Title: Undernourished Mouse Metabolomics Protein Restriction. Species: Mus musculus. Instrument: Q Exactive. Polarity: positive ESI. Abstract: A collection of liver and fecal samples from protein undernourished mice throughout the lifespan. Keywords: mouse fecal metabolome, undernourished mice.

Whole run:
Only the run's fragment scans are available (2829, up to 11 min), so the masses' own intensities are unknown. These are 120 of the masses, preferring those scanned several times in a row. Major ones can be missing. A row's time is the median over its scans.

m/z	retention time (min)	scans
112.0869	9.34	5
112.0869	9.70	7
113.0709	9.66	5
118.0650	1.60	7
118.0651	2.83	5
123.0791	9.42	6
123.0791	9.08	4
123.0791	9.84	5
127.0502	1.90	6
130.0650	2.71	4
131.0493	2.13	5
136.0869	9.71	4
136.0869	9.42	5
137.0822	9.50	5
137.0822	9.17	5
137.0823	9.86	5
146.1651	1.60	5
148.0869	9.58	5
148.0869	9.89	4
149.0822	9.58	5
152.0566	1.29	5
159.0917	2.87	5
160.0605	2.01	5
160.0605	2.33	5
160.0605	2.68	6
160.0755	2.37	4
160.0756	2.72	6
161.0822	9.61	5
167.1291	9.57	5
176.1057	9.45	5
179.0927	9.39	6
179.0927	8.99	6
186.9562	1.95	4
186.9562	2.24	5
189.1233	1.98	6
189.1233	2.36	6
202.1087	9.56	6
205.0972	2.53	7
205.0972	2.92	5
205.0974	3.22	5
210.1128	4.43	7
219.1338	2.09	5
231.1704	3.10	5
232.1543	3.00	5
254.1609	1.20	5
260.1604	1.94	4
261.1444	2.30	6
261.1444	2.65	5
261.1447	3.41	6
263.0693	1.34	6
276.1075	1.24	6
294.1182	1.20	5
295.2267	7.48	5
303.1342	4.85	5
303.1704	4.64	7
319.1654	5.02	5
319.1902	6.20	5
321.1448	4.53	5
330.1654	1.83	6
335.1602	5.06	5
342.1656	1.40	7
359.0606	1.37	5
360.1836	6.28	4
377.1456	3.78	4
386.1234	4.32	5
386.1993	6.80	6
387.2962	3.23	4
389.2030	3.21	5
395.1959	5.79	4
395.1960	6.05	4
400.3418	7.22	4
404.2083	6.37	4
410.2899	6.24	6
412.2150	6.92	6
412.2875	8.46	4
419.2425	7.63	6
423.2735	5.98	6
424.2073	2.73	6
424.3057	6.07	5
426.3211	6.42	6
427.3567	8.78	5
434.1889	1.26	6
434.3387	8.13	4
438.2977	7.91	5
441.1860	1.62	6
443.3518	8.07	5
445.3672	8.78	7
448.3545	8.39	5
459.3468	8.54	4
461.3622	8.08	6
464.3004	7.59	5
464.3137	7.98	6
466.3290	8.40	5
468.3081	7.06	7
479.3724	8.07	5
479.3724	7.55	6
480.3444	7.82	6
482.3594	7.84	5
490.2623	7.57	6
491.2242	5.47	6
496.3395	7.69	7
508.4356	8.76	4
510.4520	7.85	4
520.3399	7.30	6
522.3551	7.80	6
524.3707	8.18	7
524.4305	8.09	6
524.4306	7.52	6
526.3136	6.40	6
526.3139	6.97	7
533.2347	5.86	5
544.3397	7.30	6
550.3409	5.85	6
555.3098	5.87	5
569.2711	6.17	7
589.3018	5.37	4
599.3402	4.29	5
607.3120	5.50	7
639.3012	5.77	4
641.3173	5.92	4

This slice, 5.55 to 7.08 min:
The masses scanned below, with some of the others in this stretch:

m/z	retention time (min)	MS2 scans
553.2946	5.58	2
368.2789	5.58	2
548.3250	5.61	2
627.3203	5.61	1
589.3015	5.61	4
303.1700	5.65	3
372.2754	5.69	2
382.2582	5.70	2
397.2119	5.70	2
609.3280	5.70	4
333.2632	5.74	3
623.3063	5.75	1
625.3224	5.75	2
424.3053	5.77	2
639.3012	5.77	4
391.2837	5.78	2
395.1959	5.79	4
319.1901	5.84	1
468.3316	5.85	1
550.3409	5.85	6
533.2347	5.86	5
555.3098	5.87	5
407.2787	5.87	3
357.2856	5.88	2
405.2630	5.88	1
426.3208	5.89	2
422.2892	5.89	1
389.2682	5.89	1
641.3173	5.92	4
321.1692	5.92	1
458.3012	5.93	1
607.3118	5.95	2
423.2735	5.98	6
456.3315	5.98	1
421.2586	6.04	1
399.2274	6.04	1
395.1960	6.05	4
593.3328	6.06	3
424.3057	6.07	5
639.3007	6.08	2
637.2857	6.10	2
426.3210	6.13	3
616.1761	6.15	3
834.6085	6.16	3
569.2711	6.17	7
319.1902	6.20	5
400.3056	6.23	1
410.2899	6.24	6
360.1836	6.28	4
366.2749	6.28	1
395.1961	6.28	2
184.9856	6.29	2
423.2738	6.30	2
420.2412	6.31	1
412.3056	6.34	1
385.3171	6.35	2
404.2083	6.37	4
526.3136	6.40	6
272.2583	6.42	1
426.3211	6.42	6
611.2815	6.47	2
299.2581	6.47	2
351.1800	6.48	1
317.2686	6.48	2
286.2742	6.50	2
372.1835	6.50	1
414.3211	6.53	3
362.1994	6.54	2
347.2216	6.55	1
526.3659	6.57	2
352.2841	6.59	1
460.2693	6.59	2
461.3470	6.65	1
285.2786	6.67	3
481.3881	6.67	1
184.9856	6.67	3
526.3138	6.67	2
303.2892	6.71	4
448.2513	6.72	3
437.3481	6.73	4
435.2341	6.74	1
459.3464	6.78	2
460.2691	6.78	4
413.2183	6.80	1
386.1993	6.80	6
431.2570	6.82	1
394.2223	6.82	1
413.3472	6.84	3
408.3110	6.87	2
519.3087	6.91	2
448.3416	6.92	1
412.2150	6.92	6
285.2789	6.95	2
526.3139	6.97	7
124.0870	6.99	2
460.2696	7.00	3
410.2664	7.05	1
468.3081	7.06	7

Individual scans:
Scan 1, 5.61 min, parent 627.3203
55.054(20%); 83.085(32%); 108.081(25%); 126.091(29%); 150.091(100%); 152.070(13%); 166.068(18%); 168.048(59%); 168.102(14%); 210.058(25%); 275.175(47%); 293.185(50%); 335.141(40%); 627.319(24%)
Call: Tentative composition C33H47N4O6S+. Estimated probability 0.81.
Peaks:
55.054 C4H7+
83.085 C6H11+
108.081 C7H10N+
126.091 C7H12NO+
150.091 C9H12NO+
152.070 C8H10NO2+
166.068 C9H12NS+
168.048 C8H10NOS+
168.102 C9H14NO2+
210.058 C10H12NO2S+
275.175 C16H23N2O2+
293.185 C16H25N2O3+
335.141 C17H23N2O3S+
627.319 precursor

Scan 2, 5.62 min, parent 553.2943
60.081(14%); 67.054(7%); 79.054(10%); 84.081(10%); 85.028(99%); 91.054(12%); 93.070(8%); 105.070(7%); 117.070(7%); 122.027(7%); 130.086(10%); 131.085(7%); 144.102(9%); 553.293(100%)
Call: Ranked ion formulas (unconfirmed): C28H45N2O7S+, score 0.49. Fragments with one fitting formula: 144.102 C7H14NO2+, 131.085 C10H11+, 130.086 C6H12NO2+, 117.070 C9H9+, 105.070 C8H9+, 93.070 C7H9+, 91.054 C7H7+, 85.028 C4H5O2+, 84.081 C5H10N+, 79.054 C6H7+, 67.054 C5H7+, 60.081 C3H10N+. Commonly read as 85.028 (the acylcarnitine marker), though other structures fit.

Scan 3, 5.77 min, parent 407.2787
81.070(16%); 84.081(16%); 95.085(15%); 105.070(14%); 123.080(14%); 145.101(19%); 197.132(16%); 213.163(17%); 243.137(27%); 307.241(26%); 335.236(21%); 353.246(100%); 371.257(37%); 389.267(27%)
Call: C24H38O5, seen as [M+H]+. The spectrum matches 3-alpha-7-beta-12-keto, CC(CCC(=O)O)C1CCC2C3C(O)CC4CC(O)CCC4(C)C3CC(=O)C12C (MSI level 2).
Peaks:
81.070 C6H9+
95.085 C7H11+
105.070 C8H9+
123.080 C8H11O+
145.101 C11H13+
197.132 C15H17+
213.163 C16H21+ (C8H18O5 lost)
307.241 C23H31+
335.236 C24H31O+
353.246 C24H33O2+ (3 H2O lost)
371.257 C24H35O3+ (2 H2O lost)
389.267 C24H37O4+ (H2O lost)

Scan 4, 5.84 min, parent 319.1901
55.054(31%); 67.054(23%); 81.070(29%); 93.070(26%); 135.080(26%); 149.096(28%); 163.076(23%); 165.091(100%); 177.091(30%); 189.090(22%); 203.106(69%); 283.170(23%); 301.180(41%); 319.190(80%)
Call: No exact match. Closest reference: FA 18:4;O ([M+H-H2O]+ 275.2006), shifted by +43.9898 (+CO2). (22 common, 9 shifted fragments) That gives C19H27O4+. The scaffold is a hypothesis.
Peaks:
55.054 C4H7+
67.054 C5H7+
81.070 C6H9+
93.070 C7H9+
135.080 C9H11O+ (C10H16O3 lost)
149.096 C10H13O+ (C9H14O3 lost)
163.076 C10H11O2+ (C9H16O2 lost)
165.091 C10H13O2+ (C9H14O2 lost)
177.091 C11H13O2+ (C8H14O2 lost)
189.090 C12H13O2+ (C7H14O2 lost)
203.106 C13H15O2+ (C6H12O2 lost)
301.180 C19H25O3+ (H2O lost)
319.190 precursor

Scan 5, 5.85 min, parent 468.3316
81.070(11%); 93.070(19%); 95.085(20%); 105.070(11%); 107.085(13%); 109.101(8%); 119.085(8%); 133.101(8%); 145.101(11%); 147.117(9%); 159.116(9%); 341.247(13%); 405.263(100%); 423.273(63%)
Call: Precursor ion composition C26H46NO6+; no structure assigned.
Peaks:
81.070 C6H9+
93.070 C7H9+
95.085 C7H11+
105.070 C8H9+
107.085 C8H11+
109.101 C8H13+
119.085 C9H11+
133.101 C10H13+
145.101 C11H13+
147.117 C11H15+
159.116 C12H15+
341.247 C23H33O2+
405.263 C24H37O5+
423.273 C24H39O6+ (C2H7N lost)

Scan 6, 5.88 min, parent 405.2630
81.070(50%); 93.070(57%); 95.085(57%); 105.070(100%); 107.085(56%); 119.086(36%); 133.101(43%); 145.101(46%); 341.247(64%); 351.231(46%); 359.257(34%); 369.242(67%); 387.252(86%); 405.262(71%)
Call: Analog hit: cholic acid | CC(CCC(=O)O)C1CCC2C3C(O)CC4CC(O)CCC4(C)C3CC(O)C12C | [M+H-H2O]+ | delta +13.9793 | +O -H2. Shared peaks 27, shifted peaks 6. That gives C24H37O5+. Suggests CH2 oxidized to a carbonyl. Treat the relationship as a lead only.
Peaks:
81.070 C6H9+
93.070 C7H9+
95.085 C7H11+
105.070 C8H9+
107.085 C8H11+
119.086 C9H11+
133.101 C10H13+
145.101 C11H13+
351.231 C24H31O2+ (3 H2O lost)
369.242 C24H33O3+ (2 H2O lost)
387.252 C24H35O4+ (H2O lost)
405.262 precursor

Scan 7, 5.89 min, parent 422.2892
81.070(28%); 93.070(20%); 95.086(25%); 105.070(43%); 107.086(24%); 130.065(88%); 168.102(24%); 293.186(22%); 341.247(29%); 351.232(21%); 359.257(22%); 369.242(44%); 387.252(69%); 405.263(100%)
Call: Ion formula C24H40NO5+; adduct and structure open. Estimated probability 1.00.
Peaks:
81.070 C6H9+
93.070 C7H9+
95.086 C7H11+
105.070 C8H9+
107.086 C8H11+
168.102 C9H14NO2+
341.247 C23H33O2+
351.232 C24H31O2+
359.257 C23H35O3+ (CH5NO2 lost)
369.242 C24H33O3+ (2 H2O + NH3 lost)
387.252 C24H35O4+ (H2O + NH3 lost)
405.263 C24H37O5+ (NH3 lost)

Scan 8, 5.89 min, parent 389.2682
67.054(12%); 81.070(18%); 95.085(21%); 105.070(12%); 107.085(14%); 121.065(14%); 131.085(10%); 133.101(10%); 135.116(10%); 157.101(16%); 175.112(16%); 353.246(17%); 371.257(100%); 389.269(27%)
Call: Comes out with scan 3, and the two masses fit one molecule, C24H38O5, as [M+H]+ there and [M+H-H2O]+ here. The ion is then C24H37O4+.
Peaks:
67.054 C5H7+
81.070 C6H9+
95.085 C7H11+
105.070 C8H9+
107.085 C8H11+
121.065 C8H9O+
131.085 C10H11+
133.101 C10H13+
135.116 C10H15+
157.101 C12H13+
175.112 C12H15O+
353.246 C24H33O2+ (2 H2O lost)
371.257 C24H35O3+ (H2O lost)
389.269 precursor

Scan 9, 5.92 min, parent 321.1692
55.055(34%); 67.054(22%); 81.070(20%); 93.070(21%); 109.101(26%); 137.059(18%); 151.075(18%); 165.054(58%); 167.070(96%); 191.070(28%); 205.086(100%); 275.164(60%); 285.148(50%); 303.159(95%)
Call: Ion formula C18H25O5+; adduct and structure open. Estimated probability 0.93.
Peaks:
55.055 C4H7+
67.054 C5H7+
81.070 C6H9+
93.070 C7H9+
109.101 C8H13+
137.059 C8H9O2+ (C10H16O3 lost)
151.075 C9H11O2+ (C9H14O3 lost)
165.054 C9H9O3+ (C9H16O2 lost)
167.070 C9H11O3+ (C9H14O2 lost)
191.070 C11H11O3+ (C7H14O2 lost)
205.086 C12H13O3+ (C6H12O2 lost)
275.164 C17H23O3+ (CH2O2 lost)
285.148 C18H21O3+ (2 H2O lost)
303.159 C18H23O4+ (H2O lost)

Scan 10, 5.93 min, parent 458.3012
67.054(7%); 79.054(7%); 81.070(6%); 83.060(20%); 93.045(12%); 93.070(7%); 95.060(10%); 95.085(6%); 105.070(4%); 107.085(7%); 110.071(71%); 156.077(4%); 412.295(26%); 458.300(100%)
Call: Ion formula C26H40N3O4+; adduct and structure open. Estimated probability 0.97.
Peaks:
67.054 C5H7+
79.054 C6H7+
81.070 C6H9+
83.060 C4H7N2+
93.045 C5H5N2+
93.070 C7H9+
95.060 C5H7N2+
95.085 C7H11+
105.070 C8H9+
107.085 C8H11+
110.071 C5H8N3+
156.077 C6H10N3O2+
412.295 C25H38N3O2+ (CH2O2 lost)
458.300 precursor

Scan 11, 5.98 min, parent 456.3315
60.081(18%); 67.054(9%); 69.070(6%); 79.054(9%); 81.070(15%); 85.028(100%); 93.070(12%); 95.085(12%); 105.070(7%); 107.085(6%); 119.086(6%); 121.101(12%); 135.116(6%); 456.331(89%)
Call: CAR 18:2;O2, C25H45NO6, [M+H]+; acylcarnitine by its class-specific fragments.
Peaks:
60.081 C3H10N+
67.054 C5H7+
69.070 C5H9+
79.054 C6H7+
81.070 C6H9+
85.028 C4H5O2+
93.070 C7H9+
95.085 C7H11+
105.070 C8H9+
107.085 C8H11+
119.086 C9H11+
121.101 C9H13+
135.116 C10H15+
456.331 precursor

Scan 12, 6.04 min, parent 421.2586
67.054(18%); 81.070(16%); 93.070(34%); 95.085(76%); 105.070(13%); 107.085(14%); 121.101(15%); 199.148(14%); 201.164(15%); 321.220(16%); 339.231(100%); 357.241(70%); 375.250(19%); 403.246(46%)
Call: Ion formula C24H37O6+; adduct and structure open. Estimated probability 1.00.
Peaks:
67.054 C5H7+
81.070 C6H9+
93.070 C7H9+
95.085 C7H11+
105.070 C8H9+
107.085 C8H11+
121.101 C9H13+
199.148 C15H19+
201.164 C15H21+
321.220 C23H29O+
339.231 C23H31O2+
357.241 C23H33O3+ (CH2O2 + H2O lost)
403.246 C24H35O5+ (H2O lost)

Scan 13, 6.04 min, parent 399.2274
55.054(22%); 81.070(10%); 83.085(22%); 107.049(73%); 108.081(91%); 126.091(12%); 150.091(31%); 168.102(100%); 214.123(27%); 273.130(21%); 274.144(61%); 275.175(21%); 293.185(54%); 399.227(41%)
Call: C23H31N2O4+; most likely C23H30N2O4 as [M+H]+. No structure assigned. Estimated probability 0.79.
Peaks:
55.054 C4H7+
81.070 C6H9+
83.085 C6H11+
107.049 C7H7O+
108.081 C7H10N+
126.091 C7H12NO+
150.091 C9H12NO+
168.102 C9H14NO2+
214.123 C14H16NO+ (C9H15NO3 lost)
274.144 C16H20NO3+ (C7H11NO lost)
275.175 C16H23N2O2+ (C7H8O2 lost)
293.185 C16H25N2O3+ (C7H6O lost)
399.227 precursor

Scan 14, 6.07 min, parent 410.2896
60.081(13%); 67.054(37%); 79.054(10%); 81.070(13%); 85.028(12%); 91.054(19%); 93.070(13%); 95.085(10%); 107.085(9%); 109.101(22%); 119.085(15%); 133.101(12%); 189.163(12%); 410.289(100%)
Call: Ion formula C23H40NO5+; adduct and structure open. Estimated probability 0.98.
Peaks:
60.081 C3H10N+
67.054 C5H7+
79.054 C6H7+
81.070 C6H9+
85.028 C4H5O2+
91.054 C7H7+
93.070 C7H9+
95.085 C7H11+
107.085 C8H11+
109.101 C8H13+
119.085 C9H11+
133.101 C10H13+
189.163 C14H21+
410.289 precursor

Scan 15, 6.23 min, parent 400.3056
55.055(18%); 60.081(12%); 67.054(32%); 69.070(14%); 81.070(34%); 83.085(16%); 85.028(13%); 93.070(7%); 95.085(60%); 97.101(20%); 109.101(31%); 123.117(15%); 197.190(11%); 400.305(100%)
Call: Ion formula C22H42NO5+; adduct and structure open. Estimated probability 0.92.
Peaks:
55.055 C4H7+
60.081 C3H10N+
67.054 C5H7+
69.070 C5H9+
81.070 C6H9+
83.085 C6H11+
85.028 C4H5O2+
93.070 C7H9+
95.085 C7H11+
97.101 C7H13+
109.101 C8H13+
123.117 C9H15+
197.190 C13H25O+
400.305 precursor

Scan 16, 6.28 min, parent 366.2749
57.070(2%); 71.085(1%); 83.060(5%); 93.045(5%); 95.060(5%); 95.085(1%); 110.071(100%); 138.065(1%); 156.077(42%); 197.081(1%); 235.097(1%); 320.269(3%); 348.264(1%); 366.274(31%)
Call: C20H36N3O3+; most likely C20H35N3O3 as [M+H]+. No structure assigned. Estimated probability 0.99.
Structure candidates for C20H35N3O3 [M+H]+, most likely first:
C14:0 N-Acyl Histidine, CCCCCCCCCCCCCC(=O)NC(Cc1cnc[nH]1)C(=O)O, p=14%
other, p=86%
Peaks:
83.060 C4H7N2+
93.045 C5H5N2+
95.060 C5H7N2+
110.071 C5H8N3+
156.077 C6H10N3O2+
366.274 precursor

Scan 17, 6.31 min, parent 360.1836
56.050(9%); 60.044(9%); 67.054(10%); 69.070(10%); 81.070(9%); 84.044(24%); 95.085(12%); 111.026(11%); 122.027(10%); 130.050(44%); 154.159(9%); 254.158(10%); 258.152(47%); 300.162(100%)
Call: C17H30NO5S+; most likely C17H29NO5S as [M+H]+. No structure assigned. Estimated probability 0.92. Class: Carboxylic acids and derivatives.
Structure candidates for C17H29NO5S [M+H]+, most likely first:
CCCCCCCCC1OC(=O)CC1SCC(NC(C)=O)C(=O)O (in silico), p=17%
other, p=83%
Peaks:
56.050 C3H6N+
60.044 C2H6NO+
67.054 C5H7+
69.070 C5H9+
81.070 C6H9+
84.044 C4H6NO+
95.085 C7H11+
111.026 C6H7S+
122.027 C3H8NO2S+
130.050 C5H8NO3+
154.159 C10H20N+
254.158 C14H24NOS+ (C3H6O4 lost)
258.152 C13H24NO2S+ (C4H6O3 lost)
300.162 C15H26NO3S+ (C2H4O2 lost)

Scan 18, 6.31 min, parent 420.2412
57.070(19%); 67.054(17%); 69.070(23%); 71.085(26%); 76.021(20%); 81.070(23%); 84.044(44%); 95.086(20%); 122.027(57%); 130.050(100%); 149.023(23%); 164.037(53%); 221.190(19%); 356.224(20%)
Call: C20H38NO6S+; most likely C20H37NO6S as [M+H]+. No structure assigned. Estimated probability 0.97.
Peaks:
57.070 C4H9+
67.054 C5H7+
69.070 C5H9+
71.085 C5H11+
76.021 C2H6NS+
81.070 C6H9+
84.044 C4H6NO+
95.086 C7H11+
122.027 C3H8NO2S+
130.050 C5H8NO3+
149.023 C8H5O3+
164.037 C5H10NO3S+
221.190 C15H25O+ (C5H13NO5S lost)
356.224 C19H34NO3S+ (CH2O2 + H2O lost)

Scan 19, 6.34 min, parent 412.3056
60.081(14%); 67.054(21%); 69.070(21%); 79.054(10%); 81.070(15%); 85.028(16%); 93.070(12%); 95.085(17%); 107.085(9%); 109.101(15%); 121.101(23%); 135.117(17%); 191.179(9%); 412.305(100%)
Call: [M+H]+ of CAR 16:2;O, C23H41NO5 (rule-based lipid annotation).
Peaks:
60.081 C3H10N+
67.054 C5H7+
69.070 C5H9+
79.054 C6H7+
81.070 C6H9+
85.028 C4H5O2+
93.070 C7H9+
95.085 C7H11+
107.085 C8H11+
109.101 C8H13+
121.101 C9H13+
135.117 C10H15+
191.179 C14H23+
412.305 precursor

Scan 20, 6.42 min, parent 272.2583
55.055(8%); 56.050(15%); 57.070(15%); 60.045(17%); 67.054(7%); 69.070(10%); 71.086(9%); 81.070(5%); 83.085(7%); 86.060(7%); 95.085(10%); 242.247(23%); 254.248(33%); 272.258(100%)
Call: Ion formula C16H34NO2+; adduct and structure open. Estimated probability 1.00.
Peaks:
55.055 C4H7+
56.050 C3H6N+
57.070 C4H9+
60.045 C2H6NO+
67.054 C5H7+
69.070 C5H9+
71.086 C5H11+
81.070 C6H9+
83.085 C6H11+ (C10H23NO2 lost)
86.060 C4H8NO+ (C12H26O lost)
95.085 C7H11+
242.247 C15H32NO+ (CH2O lost)
254.248 C16H32NO+ (H2O lost)
272.258 precursor

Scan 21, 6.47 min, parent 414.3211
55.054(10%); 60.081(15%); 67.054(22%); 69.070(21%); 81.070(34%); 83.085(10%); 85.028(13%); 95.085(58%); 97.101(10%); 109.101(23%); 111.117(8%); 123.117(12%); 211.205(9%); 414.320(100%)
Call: Ion formula C23H44NO5+; adduct and structure open. Estimated probability 1.00.
Peaks:
55.054 C4H7+
60.081 C3H10N+
67.054 C5H7+
69.070 C5H9+
81.070 C6H9+
83.085 C6H11+
85.028 C4H5O2+
95.085 C7H11+
97.101 C7H13+
109.101 C8H13+
111.117 C8H15+
123.117 C9H15+
211.205 C14H27O+
414.320 precursor

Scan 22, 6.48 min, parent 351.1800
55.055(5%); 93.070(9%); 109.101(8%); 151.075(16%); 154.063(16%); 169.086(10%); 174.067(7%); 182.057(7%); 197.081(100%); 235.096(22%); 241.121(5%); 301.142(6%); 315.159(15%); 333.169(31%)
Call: C19H27O6+; most likely C19H26O6 as [M+H]+. No structure assigned. Estimated probability 0.75.
Peaks:
55.055 C4H7+
93.070 C7H9+
109.101 C8H13+
151.075 C9H11O2+
154.063 C8H10O3+•
169.086 C9H13O3+ (C10H14O3 lost)
197.081 C10H13O4+ (C9H14O2 lost)
235.096 C13H15O4+ (C6H12O2 lost)
241.121 C16H17O2+
315.159 C19H23O4+ (2 H2O lost)
333.169 C19H25O5+ (H2O lost)

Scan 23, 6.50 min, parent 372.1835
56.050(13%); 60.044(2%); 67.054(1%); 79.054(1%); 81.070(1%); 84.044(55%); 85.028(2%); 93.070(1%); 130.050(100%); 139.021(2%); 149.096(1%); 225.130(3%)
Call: Ranked ion formulas (unconfirmed): C18H30NO5S+, score 0.88. The first would be C18H29NO5S as [M+H]+. Assuming C18H30NO5S+: fragment formulas: 130.050 C5H8NO3+, 84.044 C4H6NO+, 56.050 C3H6N+.

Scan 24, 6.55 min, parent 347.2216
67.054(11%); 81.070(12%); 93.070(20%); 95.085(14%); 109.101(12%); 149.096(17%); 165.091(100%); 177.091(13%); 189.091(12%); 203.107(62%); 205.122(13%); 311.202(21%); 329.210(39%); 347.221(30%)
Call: C21H31O4+; most likely C21H30O4 as [M+H]+. No structure assigned. Estimated probability 0.94.
Structure candidates for C21H30O4 [M+H]+, most likely first:
Cc1c(C)c2c(c(C)c1O)C=CC(C)(CCCC(C)CCC(=O)O)O2 (in silico), p=13%
other, p=87%
Peaks:
67.054 C5H7+
81.070 C6H9+
93.070 C7H9+
95.085 C7H11+
109.101 C8H13+
149.096 C10H13O+ (C11H18O3 lost)
165.091 C10H13O2+ (C11H18O2 lost)
177.091 C11H13O2+ (C10H18O2 lost)
189.091 C12H13O2+ (C9H18O2 lost)
203.107 C13H15O2+ (C8H16O2 lost)
205.122 C13H17O2+ (C8H14O2 lost)
329.210 C21H29O3+ (H2O lost)
347.221 precursor

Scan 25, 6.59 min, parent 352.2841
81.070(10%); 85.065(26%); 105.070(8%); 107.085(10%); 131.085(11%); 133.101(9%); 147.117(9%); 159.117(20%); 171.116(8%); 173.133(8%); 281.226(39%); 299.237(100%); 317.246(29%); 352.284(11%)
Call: C21H38NO3+; most likely C21H34O3 as [M+NH4]+. No structure assigned. Estimated probability 0.90.
Structure candidates for C21H34O3 [M+NH4]+, most likely first:
5alpha-pregnan-3alpha,11beta-diol-20-one, CC(=O)C1CCC2C3CCC4CC(O)CCC4(C)C3C(O)CC12C, p=14%
CC(=O)C1CCC2C3CC(O)C4CC(O)CCC4(C)C3CCC12C, p=10%
3alpha,12alpha-Dihydroxy-5beta-pregnan-20-one, CC(=O)C1CCC2C3CCC4CC(O)CCC4(C)C3CC(O)C12C, p=4%
CC(=O)C1(O)CCC2C3CCC4CC(O)CCC4(C)C3CCC21C, p=4%
other, p=68%
Peaks:
81.070 C6H9+
85.065 C5H9O+
105.070 C8H9+
107.085 C8H11+
131.085 C10H11+
133.101 C10H13+
147.117 C11H15+
159.117 C12H15+
171.116 C13H15+
173.133 C13H17+
281.226 C21H29+
299.237 C21H31O+ (2 H2O + NH3 lost)
317.246 C21H33O2+ (H2O + NH3 lost)
352.284 precursor

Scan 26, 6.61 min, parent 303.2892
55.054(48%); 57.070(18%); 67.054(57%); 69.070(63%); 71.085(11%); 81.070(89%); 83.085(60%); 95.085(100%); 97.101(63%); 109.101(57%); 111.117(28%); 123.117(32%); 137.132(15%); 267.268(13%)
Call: Level 3: related to the [M+H-H2O]+ ion of 9,10-Dihydroxystearic acid, CCCCCCCCC(O)C(O)CCCCCCCC(=O)O, with +H4 (+4.0313 Da). 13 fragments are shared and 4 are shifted. Ion formula C18H39O3+. Probably four more hydrogens; the site is not known. The formula is firmer than the structure.
Peaks:
55.054 C4H7+
57.070 C4H9+
67.054 C5H7+
69.070 C5H9+
71.085 C5H11+
81.070 C6H9+
83.085 C6H11+
95.085 C7H11+
97.101 C7H13+
109.101 C8H13+
111.117 C8H15+
123.117 C9H15+
137.132 C10H17+
267.268 C18H35O+ (2 H2O lost)

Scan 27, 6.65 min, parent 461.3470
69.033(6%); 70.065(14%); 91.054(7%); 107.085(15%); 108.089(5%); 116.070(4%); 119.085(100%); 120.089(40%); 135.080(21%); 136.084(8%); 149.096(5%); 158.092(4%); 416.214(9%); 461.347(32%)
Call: Fragments with one fitting formula: 149.096 C10H13O+, 135.080 C9H11O+, 119.085 C9H11+, 107.085 C8H11+, 91.054 C7H7+, 70.065 C4H8N+, 69.033 C4H5O+.

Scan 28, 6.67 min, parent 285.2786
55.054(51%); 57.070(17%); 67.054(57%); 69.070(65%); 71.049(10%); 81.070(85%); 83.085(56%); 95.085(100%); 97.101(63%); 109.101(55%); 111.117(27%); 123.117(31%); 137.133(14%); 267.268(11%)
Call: Ion formula C18H37O2+; adduct and structure open. Estimated probability 1.00.
Peaks:
55.054 C4H7+
57.070 C4H9+
67.054 C5H7+
69.070 C5H9+
71.049 C4H7O+
81.070 C6H9+
83.085 C6H11+
95.085 C7H11+
97.101 C7H13+ (C11H24O2 lost)
109.101 C8H13+
111.117 C8H15+ (C10H22O2 lost)
123.117 C9H15+
137.133 C10H17+
267.268 C18H35O+ (H2O lost)

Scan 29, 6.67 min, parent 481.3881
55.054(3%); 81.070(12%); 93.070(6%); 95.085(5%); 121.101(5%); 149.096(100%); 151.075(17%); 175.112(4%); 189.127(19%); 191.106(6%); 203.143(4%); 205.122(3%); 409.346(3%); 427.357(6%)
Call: Tentative composition C29H53O5+. Estimated probability 0.82.
Peaks:
81.070 C6H9+
93.070 C7H9+
95.085 C7H11+
121.101 C9H13+
149.096 C10H13O+
151.075 C9H11O2+
175.112 C12H15O+
189.127 C13H17O+
191.106 C12H15O2+
203.143 C14H19O+
427.357 C29H47O2+ (3 H2O lost)

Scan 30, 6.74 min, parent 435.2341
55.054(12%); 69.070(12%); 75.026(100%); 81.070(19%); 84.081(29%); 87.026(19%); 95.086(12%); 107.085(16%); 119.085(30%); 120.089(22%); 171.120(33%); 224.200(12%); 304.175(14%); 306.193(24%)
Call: Ranked ion formulas (unconfirmed): C20H39N2O4S2+, score 0.11. Fragments with one fitting formula: 119.085 C9H11+, 107.085 C8H11+, 95.086 C7H11+, 84.081 C5H10N+, 81.070 C6H9+, 69.070 C5H9+, 55.054 C4H7+. Commonly read as 84.081 (lysine or pipecolate immonium), though other structures fit.

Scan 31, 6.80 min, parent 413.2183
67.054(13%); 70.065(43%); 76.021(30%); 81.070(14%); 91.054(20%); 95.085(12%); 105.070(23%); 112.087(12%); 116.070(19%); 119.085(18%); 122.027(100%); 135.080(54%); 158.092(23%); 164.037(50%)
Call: C21H34NO5S+; most likely C21H33NO5S as [M+H]+. No structure assigned. The selected precursor is its M+1 isotope peak. Estimated probability 0.82.

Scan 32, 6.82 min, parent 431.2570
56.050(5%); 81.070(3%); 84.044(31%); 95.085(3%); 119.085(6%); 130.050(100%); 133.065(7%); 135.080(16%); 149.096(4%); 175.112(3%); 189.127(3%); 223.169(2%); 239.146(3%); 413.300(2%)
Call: Ranked ion formulas (unconfirmed): C21H39N2O5S+, score 0.56. The first would be C21H38N2O5S as [M+H]+. Assuming C21H39N2O5S+: fragments: 149.096 C10H13O+, 135.080 C9H11O+, 133.065 C9H9O+, 130.050 C5H8NO3+, 119.085 C9H11+, 84.044 C4H6NO+, 56.050 C3H6N+.

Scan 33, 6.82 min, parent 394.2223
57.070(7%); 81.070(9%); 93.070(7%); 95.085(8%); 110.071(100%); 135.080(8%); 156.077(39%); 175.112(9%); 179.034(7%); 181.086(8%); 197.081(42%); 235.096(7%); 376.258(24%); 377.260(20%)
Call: Fragments with one fitting formula: 156.077 C6H10N3O2+, 135.080 C9H11O+, 110.071 C5H8N3+, 95.085 C7H11+, 93.070 C7H9+, 81.070 C6H9+, 57.070 C4H9+. Commonly read as 110.071 (histidine immonium), though other structures fit.

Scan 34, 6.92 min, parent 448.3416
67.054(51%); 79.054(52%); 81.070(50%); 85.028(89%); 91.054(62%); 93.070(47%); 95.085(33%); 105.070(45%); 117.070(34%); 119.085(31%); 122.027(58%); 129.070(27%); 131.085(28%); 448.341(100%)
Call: Ion formula C27H46NO4+; adduct and structure open. Estimated probability 1.00. Class: Fatty Acyls.
Peaks:
67.054 C5H7+
79.054 C6H7+
81.070 C6H9+
85.028 C4H5O2+
91.054 C7H7+
93.070 C7H9+
95.085 C7H11+
105.070 C8H9+
117.070 C9H9+
119.085 C9H11+
129.070 C10H9+
131.085 C10H11+
448.341 precursor

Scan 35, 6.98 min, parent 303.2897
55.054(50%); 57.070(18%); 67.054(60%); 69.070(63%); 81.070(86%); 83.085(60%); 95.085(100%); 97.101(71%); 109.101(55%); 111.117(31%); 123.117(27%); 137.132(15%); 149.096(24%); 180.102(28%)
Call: C18H39O3+; most likely C18H38O3 as [M+H]+. No structure assigned. Estimated probability 0.97.
Structure candidates for C18H38O3 [M+H]+, most likely first:
octadecane-1,4,18-triol, OCCCCCCCCCCCCCCC(O)CCCO, p=8%
octadecane-1,9,18-triol, OCCCCCCCCCC(O)CCCCCCCCO, p=3%
other, p=89%
Peaks:
55.054 C4H7+
57.070 C4H9+
67.054 C5H7+
69.070 C5H9+
81.070 C6H9+
83.085 C6H11+
95.085 C7H11+
97.101 C7H13+
109.101 C8H13+
111.117 C8H15+
123.117 C9H15+
137.132 C10H17+

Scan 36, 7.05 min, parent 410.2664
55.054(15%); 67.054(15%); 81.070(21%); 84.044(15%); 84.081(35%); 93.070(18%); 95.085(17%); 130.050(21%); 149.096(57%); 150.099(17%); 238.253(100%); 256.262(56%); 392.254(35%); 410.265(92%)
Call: Tentative composition C19H41NO6P+. Estimated probability 0.67.
Peaks:
55.054 C4H7+
67.054 C5H7+
81.070 C6H9+
84.044 C4H6NO+
84.081 C5H10N+
93.070 C7H9+
95.085 C7H11+
130.050 C5H8NO3+
149.096 C10H13O+
238.253 C16H32N+ (C3H9O6P lost)
256.262 C16H34NO+ (C3H7O5P lost)
410.265 precursor

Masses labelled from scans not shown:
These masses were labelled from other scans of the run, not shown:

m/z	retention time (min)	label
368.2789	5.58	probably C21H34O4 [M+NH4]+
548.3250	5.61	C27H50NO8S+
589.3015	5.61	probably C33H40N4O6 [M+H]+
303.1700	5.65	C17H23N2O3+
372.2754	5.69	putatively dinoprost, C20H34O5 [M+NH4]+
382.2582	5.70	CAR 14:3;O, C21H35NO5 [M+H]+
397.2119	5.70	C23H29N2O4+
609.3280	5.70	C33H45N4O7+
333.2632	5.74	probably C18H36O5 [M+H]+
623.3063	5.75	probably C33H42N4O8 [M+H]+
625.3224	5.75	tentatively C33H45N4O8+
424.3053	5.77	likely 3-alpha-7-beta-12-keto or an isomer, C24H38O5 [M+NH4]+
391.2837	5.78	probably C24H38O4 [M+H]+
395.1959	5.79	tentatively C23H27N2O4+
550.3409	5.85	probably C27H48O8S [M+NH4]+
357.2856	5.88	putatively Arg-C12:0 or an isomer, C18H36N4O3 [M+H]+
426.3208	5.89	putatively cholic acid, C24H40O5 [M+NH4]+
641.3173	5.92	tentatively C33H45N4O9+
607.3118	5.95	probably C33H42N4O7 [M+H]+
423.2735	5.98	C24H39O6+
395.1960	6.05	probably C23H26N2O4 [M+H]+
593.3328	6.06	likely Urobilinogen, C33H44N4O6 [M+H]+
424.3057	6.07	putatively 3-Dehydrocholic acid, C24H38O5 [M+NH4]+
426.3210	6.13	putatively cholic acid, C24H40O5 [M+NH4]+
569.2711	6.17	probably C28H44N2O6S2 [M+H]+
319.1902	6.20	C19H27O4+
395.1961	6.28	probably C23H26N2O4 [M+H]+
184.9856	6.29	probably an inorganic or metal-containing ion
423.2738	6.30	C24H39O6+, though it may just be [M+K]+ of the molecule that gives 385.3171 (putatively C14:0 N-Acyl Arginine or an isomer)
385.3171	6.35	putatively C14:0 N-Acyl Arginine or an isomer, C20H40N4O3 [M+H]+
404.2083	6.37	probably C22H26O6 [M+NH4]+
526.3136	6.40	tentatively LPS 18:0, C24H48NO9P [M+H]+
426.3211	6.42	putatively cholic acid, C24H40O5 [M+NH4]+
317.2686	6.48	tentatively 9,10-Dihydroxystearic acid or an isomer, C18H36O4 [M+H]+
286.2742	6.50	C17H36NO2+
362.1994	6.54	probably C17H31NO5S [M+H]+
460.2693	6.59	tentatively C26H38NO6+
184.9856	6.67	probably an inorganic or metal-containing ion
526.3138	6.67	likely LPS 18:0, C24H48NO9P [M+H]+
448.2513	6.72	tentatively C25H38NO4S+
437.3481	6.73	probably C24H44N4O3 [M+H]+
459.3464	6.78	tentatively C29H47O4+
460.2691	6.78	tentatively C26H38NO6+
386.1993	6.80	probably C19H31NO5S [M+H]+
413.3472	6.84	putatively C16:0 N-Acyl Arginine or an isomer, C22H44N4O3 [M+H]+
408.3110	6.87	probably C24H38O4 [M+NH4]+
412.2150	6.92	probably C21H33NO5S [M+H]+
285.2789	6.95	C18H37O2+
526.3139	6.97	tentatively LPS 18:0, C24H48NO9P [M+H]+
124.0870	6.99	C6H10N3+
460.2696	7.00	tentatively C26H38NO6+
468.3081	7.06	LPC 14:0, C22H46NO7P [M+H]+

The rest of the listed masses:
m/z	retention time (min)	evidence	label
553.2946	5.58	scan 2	unlabelled
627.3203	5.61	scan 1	tentatively C33H47N4O6S+
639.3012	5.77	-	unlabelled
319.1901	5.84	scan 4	C19H27O4+
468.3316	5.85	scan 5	C26H46NO6+
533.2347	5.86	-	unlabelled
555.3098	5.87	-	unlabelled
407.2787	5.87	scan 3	putatively 3-alpha-7-beta-12-keto, C24H38O5 [M+H]+
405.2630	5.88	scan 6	C24H37O5+
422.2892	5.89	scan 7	C24H40NO5+
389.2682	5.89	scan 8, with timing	probably [M+H-H2O]+ of the molecule that gives 407.2787 (putatively 3-alpha-7-beta-12-keto)
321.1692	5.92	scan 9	C18H25O5+
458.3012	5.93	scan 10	C26H40N3O4+
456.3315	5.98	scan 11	CAR 18:2;O2, C25H45NO6 [M+H]+
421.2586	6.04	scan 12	C24H37O6+
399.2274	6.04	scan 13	probably C23H30N2O4 [M+H]+
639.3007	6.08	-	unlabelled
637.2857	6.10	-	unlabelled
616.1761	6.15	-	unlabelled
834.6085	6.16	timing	probably [2M+NH4]+ of the molecule that gives 426.3210 (putatively cholic acid)
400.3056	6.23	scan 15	C22H42NO5+
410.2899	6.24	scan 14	C23H40NO5+
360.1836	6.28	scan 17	probably C17H29NO5S [M+H]+
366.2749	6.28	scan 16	probably C20H35N3O3 [M+H]+
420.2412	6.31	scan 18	probably C20H37NO6S [M+H]+
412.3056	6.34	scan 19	CAR 16:2;O, C23H41NO5 [M+H]+
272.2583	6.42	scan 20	C16H34NO2+
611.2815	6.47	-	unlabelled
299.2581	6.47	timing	probably [M+H-H2O]+ of the molecule that gives 317.2686 (tentatively 9,10-Dihydroxystearic acid or an isomer)
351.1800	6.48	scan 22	probably C19H26O6 [M+H]+
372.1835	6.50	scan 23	unlabelled
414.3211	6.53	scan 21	C23H44NO5+
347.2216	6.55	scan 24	probably C21H30O4 [M+H]+
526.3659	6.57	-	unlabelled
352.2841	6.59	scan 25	probably C21H34O3 [M+NH4]+
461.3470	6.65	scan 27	unlabelled
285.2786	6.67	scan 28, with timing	probably [M+H-H2O]+ of the molecule that gives 303.2892 (C18H38O3)
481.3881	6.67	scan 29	tentatively C29H53O5+
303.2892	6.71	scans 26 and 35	probably C18H38O3 [M+H]+
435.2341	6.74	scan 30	unlabelled
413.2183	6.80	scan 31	perhaps an isotope peak of C21H34NO5S+
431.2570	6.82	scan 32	unlabelled
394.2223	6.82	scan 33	unlabelled
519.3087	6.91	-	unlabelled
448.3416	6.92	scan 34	C27H46NO4+
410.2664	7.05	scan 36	tentatively C19H41NO6P+

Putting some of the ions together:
- At 5.87 min, 2 masses probably come from one molecule, putatively 3-alpha-7-beta-12-keto (C24H38O5): 407.2787 [M+H]+ and 389.2682 [M+H-H2O]+.
- At 6.13 min, 2 masses probably come from one molecule, putatively cholic acid (C24H40O5): 426.3210 [M+NH4]+ and 834.6085 [2M+NH4]+.
- At 6.48 min, 2 masses probably come from one molecule, tentatively 9,10-Dihydroxystearic acid or an isomer (C18H36O4): 317.2686 [M+H]+ and 299.2581 [M+H-H2O]+.
- At 6.71 min, 2 masses probably come from one molecule, C18H38O3: 303.2892 [M+H]+ and 285.2786 [M+H-H2O]+.